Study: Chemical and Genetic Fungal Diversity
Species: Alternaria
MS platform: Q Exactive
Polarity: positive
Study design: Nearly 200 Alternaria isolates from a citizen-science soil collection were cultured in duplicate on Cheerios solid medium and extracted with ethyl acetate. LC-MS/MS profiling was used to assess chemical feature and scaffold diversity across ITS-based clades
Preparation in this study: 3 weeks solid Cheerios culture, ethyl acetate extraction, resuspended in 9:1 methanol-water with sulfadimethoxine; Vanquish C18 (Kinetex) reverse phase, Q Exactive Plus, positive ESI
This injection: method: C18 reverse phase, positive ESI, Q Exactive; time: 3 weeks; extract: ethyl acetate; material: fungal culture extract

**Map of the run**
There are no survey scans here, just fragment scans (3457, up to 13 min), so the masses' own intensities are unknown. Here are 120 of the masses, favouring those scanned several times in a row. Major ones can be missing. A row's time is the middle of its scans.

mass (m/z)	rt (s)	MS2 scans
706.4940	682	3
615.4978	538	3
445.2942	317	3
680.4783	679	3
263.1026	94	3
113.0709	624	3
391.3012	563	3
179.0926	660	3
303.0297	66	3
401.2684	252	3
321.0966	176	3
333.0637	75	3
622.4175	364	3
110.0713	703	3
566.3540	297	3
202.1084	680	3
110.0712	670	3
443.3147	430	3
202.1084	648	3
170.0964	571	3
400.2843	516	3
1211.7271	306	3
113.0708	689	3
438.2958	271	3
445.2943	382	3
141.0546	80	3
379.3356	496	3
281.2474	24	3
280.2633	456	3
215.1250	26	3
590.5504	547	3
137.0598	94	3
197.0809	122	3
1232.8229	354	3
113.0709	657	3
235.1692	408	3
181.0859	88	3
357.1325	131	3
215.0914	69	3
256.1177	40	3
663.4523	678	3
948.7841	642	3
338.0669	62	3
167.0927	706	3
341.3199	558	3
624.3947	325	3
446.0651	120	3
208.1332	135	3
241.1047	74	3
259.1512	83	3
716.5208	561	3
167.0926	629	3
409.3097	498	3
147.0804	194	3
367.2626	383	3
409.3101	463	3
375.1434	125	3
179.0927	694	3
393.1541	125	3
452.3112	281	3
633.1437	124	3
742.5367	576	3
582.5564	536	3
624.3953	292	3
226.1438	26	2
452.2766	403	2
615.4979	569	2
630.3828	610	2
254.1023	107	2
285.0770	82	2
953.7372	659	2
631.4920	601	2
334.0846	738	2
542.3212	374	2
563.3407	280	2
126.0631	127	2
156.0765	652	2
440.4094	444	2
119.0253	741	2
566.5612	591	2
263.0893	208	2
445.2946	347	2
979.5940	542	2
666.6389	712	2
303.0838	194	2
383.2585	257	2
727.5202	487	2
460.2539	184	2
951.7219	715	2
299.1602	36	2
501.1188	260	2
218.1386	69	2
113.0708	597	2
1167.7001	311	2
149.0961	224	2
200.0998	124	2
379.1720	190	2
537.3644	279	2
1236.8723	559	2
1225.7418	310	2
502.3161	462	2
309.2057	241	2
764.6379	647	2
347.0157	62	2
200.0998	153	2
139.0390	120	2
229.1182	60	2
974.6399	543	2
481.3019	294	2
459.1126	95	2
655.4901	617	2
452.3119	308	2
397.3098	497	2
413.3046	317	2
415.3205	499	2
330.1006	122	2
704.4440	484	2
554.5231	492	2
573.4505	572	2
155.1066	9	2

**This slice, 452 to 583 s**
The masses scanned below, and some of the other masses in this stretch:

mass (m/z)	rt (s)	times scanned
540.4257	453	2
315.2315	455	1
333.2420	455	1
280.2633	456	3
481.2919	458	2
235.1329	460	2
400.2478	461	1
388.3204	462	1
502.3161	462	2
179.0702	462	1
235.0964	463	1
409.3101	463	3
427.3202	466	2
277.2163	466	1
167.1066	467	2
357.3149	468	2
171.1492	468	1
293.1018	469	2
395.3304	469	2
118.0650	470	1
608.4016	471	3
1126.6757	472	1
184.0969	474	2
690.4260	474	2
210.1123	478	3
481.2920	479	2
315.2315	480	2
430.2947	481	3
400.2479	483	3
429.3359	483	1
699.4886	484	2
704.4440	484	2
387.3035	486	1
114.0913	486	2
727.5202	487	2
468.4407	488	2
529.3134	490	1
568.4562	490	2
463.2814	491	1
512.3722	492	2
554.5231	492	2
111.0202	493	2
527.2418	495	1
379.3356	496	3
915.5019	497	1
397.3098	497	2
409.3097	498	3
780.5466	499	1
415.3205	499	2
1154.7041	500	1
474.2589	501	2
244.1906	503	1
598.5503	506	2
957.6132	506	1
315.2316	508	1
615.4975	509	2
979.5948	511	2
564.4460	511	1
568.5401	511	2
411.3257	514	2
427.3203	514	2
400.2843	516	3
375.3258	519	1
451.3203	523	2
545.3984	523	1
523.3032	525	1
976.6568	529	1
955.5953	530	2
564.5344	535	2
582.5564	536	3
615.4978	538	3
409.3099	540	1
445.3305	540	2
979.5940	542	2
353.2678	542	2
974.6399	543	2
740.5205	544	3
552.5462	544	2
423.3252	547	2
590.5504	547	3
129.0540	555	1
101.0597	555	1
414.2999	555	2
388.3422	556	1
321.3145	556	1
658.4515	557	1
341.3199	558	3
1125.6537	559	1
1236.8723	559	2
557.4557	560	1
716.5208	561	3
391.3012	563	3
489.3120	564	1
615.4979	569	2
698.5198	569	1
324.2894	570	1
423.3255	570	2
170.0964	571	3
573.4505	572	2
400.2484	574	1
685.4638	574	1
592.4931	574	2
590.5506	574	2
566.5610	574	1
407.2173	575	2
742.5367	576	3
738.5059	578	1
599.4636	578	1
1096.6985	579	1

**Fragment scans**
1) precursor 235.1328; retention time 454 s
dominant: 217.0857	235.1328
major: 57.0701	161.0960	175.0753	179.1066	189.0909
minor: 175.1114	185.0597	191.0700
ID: Composition C14H19O3+; not identified further. Confidence 1.00.
Annotated peaks: 235.1328: C14H19O3+ (precursor) | 191.0700: C11H11O3+ (C3H8 lost) | 189.0909: C12H13O2+ (C2H6O lost) | 179.1066: C11H15O2+ (C3H4O lost) | 175.1114: C12H15O+ (C2H4O2 lost) | 175.0753: C11H11O2+ (C3H8O lost) | 161.0960: C11H13O+ (C3H6O2 lost) | 57.0701: C4H9+

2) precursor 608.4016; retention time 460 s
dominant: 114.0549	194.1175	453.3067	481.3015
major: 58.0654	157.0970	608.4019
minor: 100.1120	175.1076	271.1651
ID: C31H54N5O7+; most likely C31H53N5O7 as [M+H]+. No structure assigned. Confidence 1.00. Likely class: Peptidomimetics.
Candidates for C31H53N5O7 [M+H]+, with the chance of each: CCC(C)C1NC(=O)C2CCCN2C(=O)C(C(C)CC)OC(=O)CCNC(=O)C(C)N(C)C(=O)C(C(C)CC)N(C)C1=O 0.07 | CCC(C)C1N=C(O)C2CCCN2C(=O)C(CC(C)C)OC(=O)CCN=C(O)C(C)N(C)C(=O)C(C(C)CC)N(C)C1=O 0.06 | other 0.87
Annotated peaks: 608.4019: C31H54N5O7+ (precursor) | 481.3015: C24H41N4O6+ | 453.3067: C23H41N4O5+ | 271.1651: C13H23N2O4+ | 194.1175: C11H16NO2+ | 175.1076: C7H15N2O3+ | 157.0970: C7H13N2O2+ | 114.0549: C5H8NO2+ | 100.1120: C6H14N+ | 58.0654: C3H8N+

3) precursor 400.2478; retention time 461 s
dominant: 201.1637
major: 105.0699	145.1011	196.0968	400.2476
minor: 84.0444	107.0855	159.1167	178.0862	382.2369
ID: [M+H]+, C24H33NO4, CC=CC=CC1C=CC2CC(C)CCC2C1(C)C(O)=C1C(=O)C(C(C)O)N=C1O, Altersetin [level 2] Ambiguous: CC=CC=CC1C=CC2CC(C)CCC2C1(C)C(=O)c1c(O)[nH]c(C(C)O)c1O fits too. Belongs to Organoheterocyclic compounds > Pyrrolines.
Annotated peaks: 400.2476: C24H34NO4+ (precursor) | 382.2369: C24H32NO3+ (H2O lost) | 201.1637: C15H21+ | 196.0968: C10H14NO3+ | 178.0862: C10H12NO2+ | 159.1167: C12H15+ | 145.1011: C11H13+ | 107.0855: C8H11+ | 105.0699: C8H9+ | 84.0444: C4H6NO+

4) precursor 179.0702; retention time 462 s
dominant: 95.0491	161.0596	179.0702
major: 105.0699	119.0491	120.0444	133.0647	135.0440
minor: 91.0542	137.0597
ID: C10H11O3+; most likely C10H10O3 as [M+H]+. No structure assigned. Confidence 0.86.
Annotated peaks: 179.0702: C10H11O3+ (precursor) | 161.0596: C10H9O2+ (H2O lost) | 137.0597: C8H9O2+ (C2H2O lost) | 135.0440: C8H7O2+ (C2H4O lost) | 133.0647: C9H9O+ (CH2O2 lost) | 119.0491: C8H7O+ (C2H4O2 lost) | 105.0699: C8H9+ (C2H2O3 lost) | 95.0491: C6H7O+ (C4H4O2 lost) | 91.0542: C7H7+ (C3H4O3 lost)

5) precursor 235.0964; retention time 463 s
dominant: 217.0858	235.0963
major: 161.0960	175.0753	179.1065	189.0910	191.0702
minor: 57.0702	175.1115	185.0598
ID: C13H15O4+; most likely C13H14O4 as [M+H]+. No structure assigned. Confidence 0.82.
Annotated peaks: 235.0963: C13H15O4+ (precursor) | 217.0858: C13H13O3+ (H2O lost) | 191.0702: C11H11O3+ (C2H4O lost) | 189.0910: C12H13O2+ (CH2O2 lost) | 185.0598: C12H9O2+ | 179.1065: C11H15O2+ (C2O2 lost) | 175.0753: C11H11O2+ (C2H4O2 lost) | 161.0960: C11H13O+ (C2H2O3 lost) | 57.0702: C4H9+

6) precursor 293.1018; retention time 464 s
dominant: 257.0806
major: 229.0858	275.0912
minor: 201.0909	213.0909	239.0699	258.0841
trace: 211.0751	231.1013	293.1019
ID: Neutral formula C15H16O6 ([M+H]+); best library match Altenuene, SMILES COc1cc(O)c2c(c1)C1=CC(O)C(O)CC1(C)OC2=O. (Organoheterocyclic compounds / Benzopyrans).
Annotated peaks: 293.1019: C15H17O6+ (precursor) | 275.0912: C15H15O5+ (H2O lost) | 257.0806: C15H13O4+ (2 H2O lost) | 239.0699: C15H11O3+ (3 H2O lost) | 231.1013: C14H15O3+ (CH2O3 lost) | 229.0858: C14H13O3+ (CH2O2 + H2O lost) | 213.0909: C14H13O2+ (CH4O4 lost) | 211.0751: C14H11O2+ | 201.0909: C13H13O2+ (C2H4O4 lost)

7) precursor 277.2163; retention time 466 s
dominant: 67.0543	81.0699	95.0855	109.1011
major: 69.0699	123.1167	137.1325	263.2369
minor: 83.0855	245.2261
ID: Composition C18H29O2+; not identified further. Confidence 1.00. Likely class: Fatty Acyls.
Annotated peaks: 137.1325: C10H17+ | 123.1167: C9H15+ | 109.1011: C8H13+ | 95.0855: C7H11+ | 83.0855: C6H11+ | 81.0699: C6H9+ | 69.0699: C5H9+ | 67.0543: C5H7+

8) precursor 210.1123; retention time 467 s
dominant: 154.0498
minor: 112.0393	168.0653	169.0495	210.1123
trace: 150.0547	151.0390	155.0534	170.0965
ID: C11H16NO3+; most likely C11H15NO3 as [M+H]+. No structure assigned. Confidence 0.88.
Annotated peaks: 210.1123: C11H16NO3+ (precursor) | 168.0653: C8H10NO3+ (C3H6 lost) | 154.0498: C7H8NO3+ (C4H8 lost) | 150.0547: C8H8NO2+ (C3H8O lost) | 112.0393: C5H6NO2+ (C6H10O lost)

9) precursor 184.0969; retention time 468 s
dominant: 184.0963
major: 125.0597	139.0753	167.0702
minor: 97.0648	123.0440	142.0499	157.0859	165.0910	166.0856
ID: C9H14NO3+; most likely C9H13NO3 as [M+H]+. No structure assigned. Confidence 0.92.
Candidates for C9H13NO3 [M+H]+, with the chance of each: 3-Aipta, CC(=O)C1=C(O)C(C(C)C)NC1=O 0.20 | other 0.80
Annotated peaks: 184.0963: C9H14NO3+ (precursor) | 167.0702: C9H11O3+ (NH3 lost) | 166.0856: C9H12NO2+ (H2O lost) | 157.0859: C8H13O3+ (HCN lost) | 142.0499: C6H8NO3+ (C3H6 lost) | 139.0753: C8H11O2+ (CH3NO lost) | 125.0597: C7H9O2+ (C2H5NO lost) | 123.0440: C7H7O2+ (C2H7NO lost) | 97.0648: C6H9O+ (C3H5NO2 lost)

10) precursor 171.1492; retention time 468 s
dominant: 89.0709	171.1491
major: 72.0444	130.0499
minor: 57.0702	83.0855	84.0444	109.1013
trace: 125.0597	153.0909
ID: C9H19N2O+; most likely C9H18N2O as [M+H]+. No structure assigned. Confidence 0.94.
Candidates for C9H18N2O [M+H]+, with the chance of each: 3-Cyclohexyl-1,1-dimethylurea, CN(C)C(=O)NC1CCCCC1 0.14 | other 0.86
Annotated peaks: 171.1491: C9H19N2O+ (precursor) | 109.1013: C8H13+ (CH6N2O lost) | 89.0709: C3H9N2O+ (C6H10 lost) | 84.0444: C4H6NO+ (C5H13N lost) | 83.0855: C6H11+ (C3H8N2O lost) | 72.0444: C3H6NO+ (C6H13N lost) | 57.0702: C4H9+

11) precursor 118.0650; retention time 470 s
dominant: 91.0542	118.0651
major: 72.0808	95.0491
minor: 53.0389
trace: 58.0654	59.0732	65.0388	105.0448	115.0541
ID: Composition C8H8N+; not identified further. Confidence 1.00.
Annotated peaks: 118.0651: C8H8N+ (precursor) | 91.0542: C7H7+ (HCN lost) | 65.0388: C5H5+ (C3H3N lost) | 53.0389: C4H5+ (C4H3N lost)

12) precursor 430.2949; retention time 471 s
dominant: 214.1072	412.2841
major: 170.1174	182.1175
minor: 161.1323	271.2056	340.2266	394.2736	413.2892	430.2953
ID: C26H39NO4, [M+H]+, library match (level 2). SMILES CCC(C)c1c(O)c(C(=O)C2C3C(C)CC(C)CC3C=CC2C2(C)OC2C)c(O)n1C Regioisomers cannot be ruled out by MS2.
Annotated peaks: 430.2953: C26H40NO4+ (precursor) | 412.2841: C26H38NO3+ (H2O lost) | 394.2736: C26H36NO2+ (2 H2O lost) | 340.2266: C22H30NO2+ (C4H10O2 lost) | 214.1072: C10H16NO4+ | 182.1175: C10H16NO2+ | 170.1174: C9H16NO2+ | 161.1323: C12H17+

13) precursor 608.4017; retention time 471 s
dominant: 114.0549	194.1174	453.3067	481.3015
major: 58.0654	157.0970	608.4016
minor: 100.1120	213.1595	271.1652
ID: C31H54N5O7+; most likely C31H53N5O7 as [M+H]+. No structure assigned. Confidence 1.00. Likely class: Peptidomimetics.
Candidates for C31H53N5O7 [M+H]+, with the chance of each: CCC(C)C1NC(=O)C2CCCN2C(=O)C(C(C)CC)OC(=O)CCNC(=O)C(C)N(C)C(=O)C(C(C)CC)N(C)C1=O 0.07 | CCC(C)C1N=C(O)C2CCCN2C(=O)C(CC(C)C)OC(=O)CCN=C(O)C(C)N(C)C(=O)C(C(C)CC)N(C)C1=O 0.06 | other 0.87
Annotated peaks: 608.4016: C31H54N5O7+ (precursor) | 481.3015: C24H41N4O6+ | 453.3067: C23H41N4O5+ | 271.1652: C13H23N2O4+ | 213.1595: C11H21N2O2+ | 194.1174: C11H16NO2+ | 157.0970: C7H13N2O2+ | 114.0549: C5H8NO2+ | 100.1120: C6H14N+ | 58.0654: C3H8N+

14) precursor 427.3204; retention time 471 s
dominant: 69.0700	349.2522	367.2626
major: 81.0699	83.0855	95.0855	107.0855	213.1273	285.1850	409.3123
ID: Composition C28H43O3+; not identified further. Confidence 1.00.
Annotated peaks: 367.2626: C25H35O2+ (C3H8O lost) | 349.2522: C25H33O+ | 285.1850: C19H25O2+ | 213.1273: C15H17O+ | 107.0855: C8H11+ | 95.0855: C7H11+ | 83.0855: C6H11+ | 81.0699: C6H9+ | 69.0700: C5H9+

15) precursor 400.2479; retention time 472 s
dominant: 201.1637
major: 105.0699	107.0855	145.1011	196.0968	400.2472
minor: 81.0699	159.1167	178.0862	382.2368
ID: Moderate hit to Altersetin, CC=CC=CC1C=CC2CC(C)CCC2C1(C)C(O)=C1C(=O)C(C(C)O)N=C1O; C24H33NO4 as [M+H]+. The formula is firmer than the structure. Could also be CC=CC=CC1C=CC2CC(C)CCC2C1(C)C(=O)c1c(O)[nH]c(C(C)O)c1O. Class: Organoheterocyclic compounds / Pyrrolines.
Annotated peaks: 400.2472: C24H34NO4+ (precursor) | 382.2368: C24H32NO3+ (H2O lost) | 201.1637: C15H21+ | 196.0968: C10H14NO3+ | 178.0862: C10H12NO2+ | 159.1167: C12H15+ | 145.1011: C11H13+ | 107.0855: C8H11+ | 105.0699: C8H9+ | 81.0699: C6H9+

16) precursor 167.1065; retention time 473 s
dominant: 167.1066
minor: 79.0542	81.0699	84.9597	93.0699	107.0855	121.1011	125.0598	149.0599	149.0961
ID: Composition C10H15O2+; not identified further. Confidence 1.00.
Annotated peaks: 167.1066: C10H15O2+ (precursor) | 149.0961: C10H13O+ (H2O lost) | 125.0598: C7H9O2+ (C3H6 lost) | 121.1011: C9H13+ (CH2O2 lost) | 107.0855: C8H11+ (C2H4O2 lost) | 93.0699: C7H9+ (C3H6O2 lost) | 81.0699: C6H9+ (C4H6O2 lost) | 79.0542: C6H7+ (C4H8O2 lost)

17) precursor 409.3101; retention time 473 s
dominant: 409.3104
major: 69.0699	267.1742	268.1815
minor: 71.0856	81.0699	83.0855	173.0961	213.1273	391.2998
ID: Best ion formula, uncertain: C28H41O2+. Confidence 0.81. Likely class: Steroids and steroid derivatives.
Annotated peaks: 409.3104: C28H41O2+ (precursor) | 391.2998: C28H39O+ (H2O lost) | 268.1815: C19H24O+• | 267.1742: C19H23O+ | 213.1273: C15H17O+ | 173.0961: C12H13O+ | 83.0855: C6H11+ | 81.0699: C6H9+ | 71.0856: C5H11+ | 69.0699: C5H9+

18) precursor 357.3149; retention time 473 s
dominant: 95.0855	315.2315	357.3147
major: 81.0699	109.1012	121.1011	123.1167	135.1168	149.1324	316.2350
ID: Composition C25H41O+; not identified further. Confidence 0.98.
Annotated peaks: 357.3147: C25H41O+ (precursor) | 149.1324: C11H17+ | 135.1168: C10H15+ | 123.1167: C9H15+ | 121.1011: C9H13+ | 109.1012: C8H13+ | 95.0855: C7H11+ | 81.0699: C6H9+

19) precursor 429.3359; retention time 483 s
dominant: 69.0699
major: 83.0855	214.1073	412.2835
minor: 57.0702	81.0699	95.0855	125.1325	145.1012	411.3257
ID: Composition C28H45O3+; not identified further. Confidence 1.00.
Annotated peaks: 411.3257: C28H43O2+ (H2O lost) | 145.1012: C11H13+ | 125.1325: C9H17+ | 95.0855: C7H11+ | 83.0855: C6H11+ | 81.0699: C6H9+ | 69.0699: C5H9+ | 57.0702: C4H9+

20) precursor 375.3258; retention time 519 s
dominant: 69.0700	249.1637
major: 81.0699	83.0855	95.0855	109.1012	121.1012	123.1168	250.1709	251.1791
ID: Composition C25H43O2+; not identified further. Confidence 1.00. Likely class: Prenol lipids.
Annotated peaks: 123.1168: C9H15+ | 121.1012: C9H13+ | 109.1012: C8H13+ | 95.0855: C7H11+ | 83.0855: C6H11+ | 81.0699: C6H9+ | 69.0700: C5H9+

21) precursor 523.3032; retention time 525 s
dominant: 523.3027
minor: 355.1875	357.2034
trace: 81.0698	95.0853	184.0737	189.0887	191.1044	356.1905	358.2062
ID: C30H44NaO6+; most likely C30H44O6 as [M+Na]+. No structure assigned. Confidence 0.95.
Annotated peaks: 523.3027: C30H44NaO6+ (precursor) | 357.2034: C20H30NaO4+ | 355.1875: C20H28NaO4+ | 191.1044: C10H16NaO2+ | 189.0887: C10H14NaO2+ | 95.0853: C7H11+ | 81.0698: C6H9+

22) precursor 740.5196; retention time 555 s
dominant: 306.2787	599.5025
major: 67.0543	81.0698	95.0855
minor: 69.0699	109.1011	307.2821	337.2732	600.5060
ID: Lipid: PE 36:4 (C41H74NO8P, [M+H]+). Sum composition; the individual chains are not resolved.
Annotated peaks: 599.5025: C39H67O4+ | 337.2732: C21H37O3+ | 306.2787: C20H36NO+ | 109.1011: C8H13+ | 95.0855: C7H11+ | 81.0698: C6H9+ | 69.0699: C5H9+ | 67.0543: C5H7+

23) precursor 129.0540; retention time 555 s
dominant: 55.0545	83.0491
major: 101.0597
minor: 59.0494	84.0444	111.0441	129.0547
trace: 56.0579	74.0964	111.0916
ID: Composition C6H9O3+; not identified further. Confidence 1.00. Likely class: Lactones. May be an in-source fragment.
Annotated peaks: 129.0547: C6H9O3+ (precursor) | 111.0441: C6H7O2+ (H2O lost) | 101.0597: C5H9O2+ (CO lost) | 83.0491: C5H7O+ (CH2O2 lost) | 59.0494: C3H7O+ (C3H2O2 lost) | 55.0545: C4H7+ (C2H2O3 lost)

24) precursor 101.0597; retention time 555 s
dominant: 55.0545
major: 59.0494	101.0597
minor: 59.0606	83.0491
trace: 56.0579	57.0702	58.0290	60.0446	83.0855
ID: Composition C5H9O2+; not identified further. Confidence 1.00. Likely class: Lactones. May be an in-source fragment.
Annotated peaks: 101.0597: C5H9O2+ (precursor) | 83.0491: C5H7O+ (H2O lost) | 59.0494: C3H7O+ (C2H2O lost) | 55.0545: C4H7+ (CH2O2 lost)

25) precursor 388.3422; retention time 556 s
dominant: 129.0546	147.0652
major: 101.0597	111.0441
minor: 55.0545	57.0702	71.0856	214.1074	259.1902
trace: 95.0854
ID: Best structure, with high confidence: Di(2-ethylhexyl) adipate, CCCCC(CC)COC(=O)CCCCC(=O)OCC(CC)CCCC (C22H42O4, [M+NH4]+). Confidence 0.91. Likely class: Fatty Acyls.
Candidates for C22H42O4 [M+NH4]+, with the chance of each: Di(2-ethylhexyl) adipate, CCCCC(CC)COC(=O)CCCCC(=O)OCC(CC)CCCC 0.91 | other 0.09
Annotated peaks: 259.1902: C14H27O4+ | 147.0652: C6H11O4+ | 129.0546: C6H9O3+ | 111.0441: C6H7O2+ | 101.0597: C5H9O2+ | 95.0854: C7H11+ | 71.0856: C5H11+ | 57.0702: C4H9+ | 55.0545: C4H7+

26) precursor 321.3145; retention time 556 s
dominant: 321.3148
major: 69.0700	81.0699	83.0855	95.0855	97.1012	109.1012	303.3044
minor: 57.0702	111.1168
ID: Composition C22H41O+; not identified further. Confidence 1.00. Likely class: Fatty Acyls.
Annotated peaks: 321.3148: C22H41O+ (precursor) | 303.3044: C22H39+ (H2O lost) | 111.1168: C8H15+ | 109.1012: C8H13+ | 97.1012: C7H13+ | 95.0855: C7H11+ | 83.0855: C6H11+ | 81.0699: C6H9+ | 69.0700: C5H9+ | 57.0702: C4H9+

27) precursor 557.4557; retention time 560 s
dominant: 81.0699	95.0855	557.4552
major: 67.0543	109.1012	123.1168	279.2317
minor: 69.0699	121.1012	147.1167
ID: Composition C36H61O4+; not identified further. Confidence 1.00. Likely class: Fatty Acyls.
Annotated peaks: 557.4552: C36H61O4+ (precursor) | 279.2317: C18H31O2+ | 147.1167: C11H15+ | 123.1168: C9H15+ | 121.1012: C9H13+ | 109.1012: C8H13+ | 95.0855: C7H11+ | 81.0699: C6H9+ | 69.0699: C5H9+ | 67.0543: C5H7+

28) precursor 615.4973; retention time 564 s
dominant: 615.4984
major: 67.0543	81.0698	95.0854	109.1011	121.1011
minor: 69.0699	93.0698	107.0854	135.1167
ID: Composition C39H67O5+; not identified further. Confidence 0.99. Likely class: Glycerolipids.
Annotated peaks: 615.4984: C39H67O5+ (precursor) | 135.1167: C10H15+ | 121.1011: C9H13+ | 109.1011: C8H13+ | 107.0854: C8H11+ | 95.0854: C7H11+ | 93.0698: C7H9+ | 81.0698: C6H9+ | 69.0699: C5H9+ | 67.0543: C5H7+

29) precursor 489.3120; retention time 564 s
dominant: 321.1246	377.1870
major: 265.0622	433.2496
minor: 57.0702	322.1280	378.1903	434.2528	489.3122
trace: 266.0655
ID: C29H46O4P+; most likely C29H45O4P as [M+H]+. No structure assigned. Confidence 0.96. Likely class: Organic phosphoric acids and derivatives.
Annotated peaks: 489.3122: C29H46O4P+ (precursor) | 433.2496: C25H38O4P+ (C4H8 lost) | 377.1870: C21H30O4P+ | 321.1246: C17H22O4P+ | 265.0622: C13H14O4P+ | 57.0702: C4H9+

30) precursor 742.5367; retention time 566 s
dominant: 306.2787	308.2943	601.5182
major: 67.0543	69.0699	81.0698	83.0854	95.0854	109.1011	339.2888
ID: Lipid: PE 36:3 (C41H76NO8P, [M+H]+). Only the total of carbons and double bonds is known.
Annotated peaks: 601.5182: C39H69O4+ | 339.2888: C21H39O3+ | 308.2943: C20H38NO+ | 306.2787: C20H36NO+ | 109.1011: C8H13+ | 95.0854: C7H11+ | 83.0854: C6H11+ | 81.0698: C6H9+ | 69.0699: C5H9+ | 67.0543: C5H7+

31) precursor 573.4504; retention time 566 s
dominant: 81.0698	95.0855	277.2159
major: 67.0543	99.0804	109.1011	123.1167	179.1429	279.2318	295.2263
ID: Best ion formula, uncertain: C36H61O5+. Confidence 0.55.
Annotated peaks: 295.2263: C18H31O3+ | 279.2318: C18H31O2+ | 277.2159: C18H29O2+ | 179.1429: C12H19O+ | 123.1167: C9H15+ | 109.1011: C8H13+ | 99.0804: C6H11O+ | 95.0855: C7H11+ | 81.0698: C6H9+ | 67.0543: C5H7+

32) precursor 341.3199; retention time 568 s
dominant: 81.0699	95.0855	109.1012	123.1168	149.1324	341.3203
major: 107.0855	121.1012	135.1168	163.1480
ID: Composition C25H41+; not identified further. Confidence 1.00.
Annotated peaks: 341.3203: C25H41+ (precursor) | 163.1480: C12H19+ | 149.1324: C11H17+ | 135.1168: C10H15+ | 123.1168: C9H15+ | 121.1012: C9H13+ | 109.1012: C8H13+ | 107.0855: C8H11+ | 95.0855: C7H11+ | 81.0699: C6H9+

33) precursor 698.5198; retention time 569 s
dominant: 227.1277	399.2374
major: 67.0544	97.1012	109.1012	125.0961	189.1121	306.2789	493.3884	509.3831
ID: Composition C39H72NO9+; not identified further. Confidence 0.98. Likely class: Glycerolipids.
Annotated peaks: 509.3831: C30H53O6+ | 493.3884: C30H53O5+ | 399.2374: C21H35O7+ | 306.2789: C20H36NO+ | 227.1277: C12H19O4+ | 189.1121: C9H17O4+ | 125.0961: C8H13O+ | 109.1012: C8H13+ | 97.1012: C7H13+ | 67.0544: C5H7+

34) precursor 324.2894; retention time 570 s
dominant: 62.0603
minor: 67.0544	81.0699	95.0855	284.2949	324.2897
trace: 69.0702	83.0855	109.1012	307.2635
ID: Composition C20H38NO2+; not identified further. Confidence 1.00. Likely class: Organonitrogen compounds.
Annotated peaks: 324.2897: C20H38NO2+ (precursor) | 307.2635: C20H35O2+ (NH3 lost) | 109.1012: C8H13+ | 95.0855: C7H11+ | 81.0699: C6H9+ | 69.0702: C5H9+ | 67.0544: C5H7+ | 62.0603: C2H8NO+

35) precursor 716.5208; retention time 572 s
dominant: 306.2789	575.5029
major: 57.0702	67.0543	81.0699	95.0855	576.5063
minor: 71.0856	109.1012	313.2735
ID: Lipid: PE 34:2 (C39H74NO8P, [M+H]+).
Annotated peaks: 575.5029: C37H67O4+ | 313.2735: C19H37O3+ | 306.2789: C20H36NO+ | 109.1012: C8H13+ | 95.0855: C7H11+ | 81.0699: C6H9+ | 71.0856: C5H11+ | 67.0543: C5H7+ | 57.0702: C4H9+

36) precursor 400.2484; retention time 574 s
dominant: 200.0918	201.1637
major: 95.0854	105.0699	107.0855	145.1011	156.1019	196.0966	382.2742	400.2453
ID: C24H34NO4+; most likely C24H33NO4 as [M+H]+. No structure assigned. Confidence 0.98.
Candidates for C24H33NO4 [M+H]+, with the chance of each: CC=CC=CC1C=CC2CC(C)CCC2C1(C)C(=O)C1C(=O)NC(C(C)O)C1=O 0.17 | CC=CC=CC1C=CC2CC(C)CCC2C1(C)C(=O)C1=C(O)C(CO)N(C)C1=O (in silico) 0.07 | other 0.76
Annotated peaks: 400.2453: C24H34NO4+ (precursor) | 201.1637: C15H21+ | 200.0918: C9H14NO4+ | 196.0966: C10H14NO3+ | 156.1019: C8H14NO2+ | 145.1011: C11H13+ | 107.0855: C8H11+ | 105.0699: C8H9+ | 95.0854: C7H11+

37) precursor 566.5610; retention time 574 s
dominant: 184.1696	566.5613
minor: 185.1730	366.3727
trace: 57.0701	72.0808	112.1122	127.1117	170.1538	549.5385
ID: C35H72N3O2+; most likely C35H71N3O2 as [M+H]+. No structure assigned. Confidence 0.88. Likely class: Fatty Acyls.
Candidates for C35H71N3O2 [M+H]+, with the chance of each: CCCCCCCCCCCCCCCCCCCC(=O)NCCCCNCCCNC(=O)CCCCCCC (in silico) 0.14 | other 0.86
Annotated peaks: 566.5613: C35H72N3O2+ (precursor) | 366.3727: C24H48NO+ | 184.1696: C11H22NO+ | 127.1117: C8H15O+

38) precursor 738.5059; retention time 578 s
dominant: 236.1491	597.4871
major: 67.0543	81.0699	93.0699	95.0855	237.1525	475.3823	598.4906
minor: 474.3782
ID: Fragments are those of a phosphatidylethanolamine. Mass fits PE 36:5, C41H72NO8P, as [M+H]+. Sum composition; the individual chains are not resolved.
Annotated peaks: 597.4871: C39H65O4+ | 236.1491: C10H22NO5+ | 95.0855: C7H11+ | 93.0699: C7H9+ | 81.0699: C6H9+ | 67.0543: C5H7+

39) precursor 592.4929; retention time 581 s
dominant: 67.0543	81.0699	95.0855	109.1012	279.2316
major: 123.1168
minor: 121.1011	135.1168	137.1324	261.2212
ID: Composition C36H66NO5+; not identified further. Confidence 0.96.
Annotated peaks: 279.2316: C18H31O2+ | 261.2212: C18H29O+ | 137.1324: C10H17+ | 135.1168: C10H15+ | 123.1168: C9H15+ | 121.1011: C9H13+ | 109.1012: C8H13+ | 95.0855: C7H11+ | 81.0699: C6H9+ | 67.0543: C5H7+

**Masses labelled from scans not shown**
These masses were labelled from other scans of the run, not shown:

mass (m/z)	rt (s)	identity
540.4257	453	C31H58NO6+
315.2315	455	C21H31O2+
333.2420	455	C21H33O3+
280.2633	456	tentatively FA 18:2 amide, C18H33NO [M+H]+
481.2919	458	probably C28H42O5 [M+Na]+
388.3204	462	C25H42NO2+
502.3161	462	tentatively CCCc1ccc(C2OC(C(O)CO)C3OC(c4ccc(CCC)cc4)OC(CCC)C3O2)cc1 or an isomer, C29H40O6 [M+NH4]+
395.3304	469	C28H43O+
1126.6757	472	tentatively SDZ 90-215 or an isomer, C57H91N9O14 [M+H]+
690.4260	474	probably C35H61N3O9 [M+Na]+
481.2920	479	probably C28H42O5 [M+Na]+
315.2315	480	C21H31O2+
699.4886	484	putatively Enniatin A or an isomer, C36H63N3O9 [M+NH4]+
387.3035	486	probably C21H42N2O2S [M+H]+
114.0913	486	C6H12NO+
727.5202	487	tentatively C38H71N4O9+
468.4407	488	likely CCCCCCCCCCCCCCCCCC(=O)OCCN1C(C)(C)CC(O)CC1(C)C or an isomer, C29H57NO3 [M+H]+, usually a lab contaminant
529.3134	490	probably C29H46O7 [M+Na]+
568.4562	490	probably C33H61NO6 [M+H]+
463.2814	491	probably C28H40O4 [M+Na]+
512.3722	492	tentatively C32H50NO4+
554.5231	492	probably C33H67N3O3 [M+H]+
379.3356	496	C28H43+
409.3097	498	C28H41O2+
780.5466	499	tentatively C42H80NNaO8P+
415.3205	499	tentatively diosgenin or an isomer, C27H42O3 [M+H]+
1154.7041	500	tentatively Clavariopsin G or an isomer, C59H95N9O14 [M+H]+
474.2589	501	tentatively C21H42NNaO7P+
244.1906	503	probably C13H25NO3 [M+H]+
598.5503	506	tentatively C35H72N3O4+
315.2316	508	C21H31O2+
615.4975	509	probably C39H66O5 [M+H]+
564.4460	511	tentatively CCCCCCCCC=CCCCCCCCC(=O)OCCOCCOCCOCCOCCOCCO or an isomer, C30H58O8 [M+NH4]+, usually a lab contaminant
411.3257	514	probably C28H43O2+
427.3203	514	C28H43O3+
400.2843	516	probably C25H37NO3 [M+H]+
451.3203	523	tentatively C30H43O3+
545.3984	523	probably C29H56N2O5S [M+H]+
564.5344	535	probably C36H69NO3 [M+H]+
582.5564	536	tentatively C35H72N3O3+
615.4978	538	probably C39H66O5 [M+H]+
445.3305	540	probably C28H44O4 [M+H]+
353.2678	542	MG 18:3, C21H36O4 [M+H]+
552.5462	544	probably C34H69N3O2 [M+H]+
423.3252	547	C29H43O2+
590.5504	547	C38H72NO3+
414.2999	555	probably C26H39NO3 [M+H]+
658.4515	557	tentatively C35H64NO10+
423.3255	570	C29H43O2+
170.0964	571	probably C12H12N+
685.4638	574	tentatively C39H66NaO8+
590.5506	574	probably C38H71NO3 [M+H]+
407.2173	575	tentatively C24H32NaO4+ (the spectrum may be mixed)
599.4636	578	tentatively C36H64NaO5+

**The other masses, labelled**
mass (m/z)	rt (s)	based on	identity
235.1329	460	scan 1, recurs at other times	C14H19O3+ (perhaps background, or a peak's tail)
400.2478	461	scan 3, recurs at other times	putatively Altersetin or an isomer, C24H33NO4 [M+H]+ (perhaps background, or a peak's tail)
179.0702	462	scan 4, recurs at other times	probably C10H10O3 [M+H]+ (perhaps background, or a peak's tail)
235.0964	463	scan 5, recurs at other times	probably C13H14O4 [M+H]+ (perhaps background, or a peak's tail)
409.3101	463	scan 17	tentatively C28H41O2+
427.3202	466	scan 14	C28H43O3+
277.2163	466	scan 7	C18H29O2+
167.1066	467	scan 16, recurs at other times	C10H15O2+ (perhaps background, or a peak's tail)
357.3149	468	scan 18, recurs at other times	C25H41O+ (perhaps background, or a peak's tail)
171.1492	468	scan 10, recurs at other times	probably C9H18N2O [M+H]+ (perhaps background, or a peak's tail)
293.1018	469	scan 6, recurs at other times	putatively Altenuene, C15H16O6 [M+H]+ (perhaps background, or a peak's tail)
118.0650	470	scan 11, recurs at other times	C8H8N+ (perhaps background, or a peak's tail)
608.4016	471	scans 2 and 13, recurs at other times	probably C31H53N5O7 [M+H]+ (perhaps background, or a peak's tail)
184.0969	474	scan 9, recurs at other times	probably C9H13NO3 [M+H]+ (perhaps background, or a peak's tail)
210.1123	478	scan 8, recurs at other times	probably C11H15NO3 [M+H]+ (perhaps background, or a peak's tail)
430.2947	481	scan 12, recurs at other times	putatively CCC(C)c1c(O)c(C(=O)C2C3C(C)CC(C)CC3C=CC2C2(C)OC2C)c(O)n1C, C26H39NO4 [M+H]+ (perhaps background, or a peak's tail)
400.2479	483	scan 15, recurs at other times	tentatively Altersetin or an isomer, C24H33NO4 [M+H]+ (perhaps background, or a peak's tail)
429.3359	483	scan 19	C28H45O3+
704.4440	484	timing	probably [M+Na]+ of the molecule that gives 699.4886 (putatively Enniatin A or an isomer)
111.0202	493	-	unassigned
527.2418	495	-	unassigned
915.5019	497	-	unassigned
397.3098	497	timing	probably [M+H-H2O]+ of the molecule that gives 415.3205 (tentatively diosgenin or an isomer)
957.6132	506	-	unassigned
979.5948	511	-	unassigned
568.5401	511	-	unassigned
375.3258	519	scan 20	C25H43O2+
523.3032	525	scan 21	probably C30H44O6 [M+Na]+
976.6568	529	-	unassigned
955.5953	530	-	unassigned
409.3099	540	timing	probably [M+H-2H2O]+ of the molecule that gives 445.3305 (C28H44O4)
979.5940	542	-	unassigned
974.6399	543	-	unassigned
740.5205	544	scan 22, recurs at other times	PE 36:4, C41H74NO8P [M+H]+ (perhaps background, or a peak's tail)
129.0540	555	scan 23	C6H9O3+
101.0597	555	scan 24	C5H9O2+
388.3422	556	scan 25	Di(2-ethylhexyl) adipate, C22H42O4 [M+NH4]+, usually a lab contaminant
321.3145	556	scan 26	C22H41O+
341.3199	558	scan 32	C25H41+
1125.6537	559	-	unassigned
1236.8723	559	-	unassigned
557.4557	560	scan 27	C36H61O4+
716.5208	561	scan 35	PE 34:2, C39H74NO8P [M+H]+
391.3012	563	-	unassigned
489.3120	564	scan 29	probably C29H45O4P [M+H]+
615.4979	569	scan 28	C39H67O5+
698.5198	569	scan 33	C39H72NO9+
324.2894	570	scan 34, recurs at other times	C20H38NO2+ (perhaps background, or a peak's tail)
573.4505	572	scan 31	tentatively C36H61O5+
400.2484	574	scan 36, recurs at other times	probably C24H33NO4 [M+H]+ (perhaps background, or a peak's tail)
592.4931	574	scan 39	C36H66NO5+
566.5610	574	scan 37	probably C35H71N3O2 [M+H]+
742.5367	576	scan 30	PE 36:3, C41H76NO8P [M+H]+
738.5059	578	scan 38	PE 36:5, C41H72NO8P [M+H]+
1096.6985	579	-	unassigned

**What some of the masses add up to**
- At 484 s, 2 masses probably come from one molecule, putatively Enniatin A or an isomer (C36H63N3O9): 699.4886 [M+NH4]+ and 704.4440 [M+Na]+.
- At 499 s, 2 masses probably come from one molecule, tentatively diosgenin or an isomer (C27H42O3): 415.3205 [M+H]+ and 397.3098 [M+H-H2O]+.
- At 540 s, 2 masses probably come from one molecule, C28H44O4: 445.3305 [M+H]+ and 409.3099 [M+H-2H2O]+.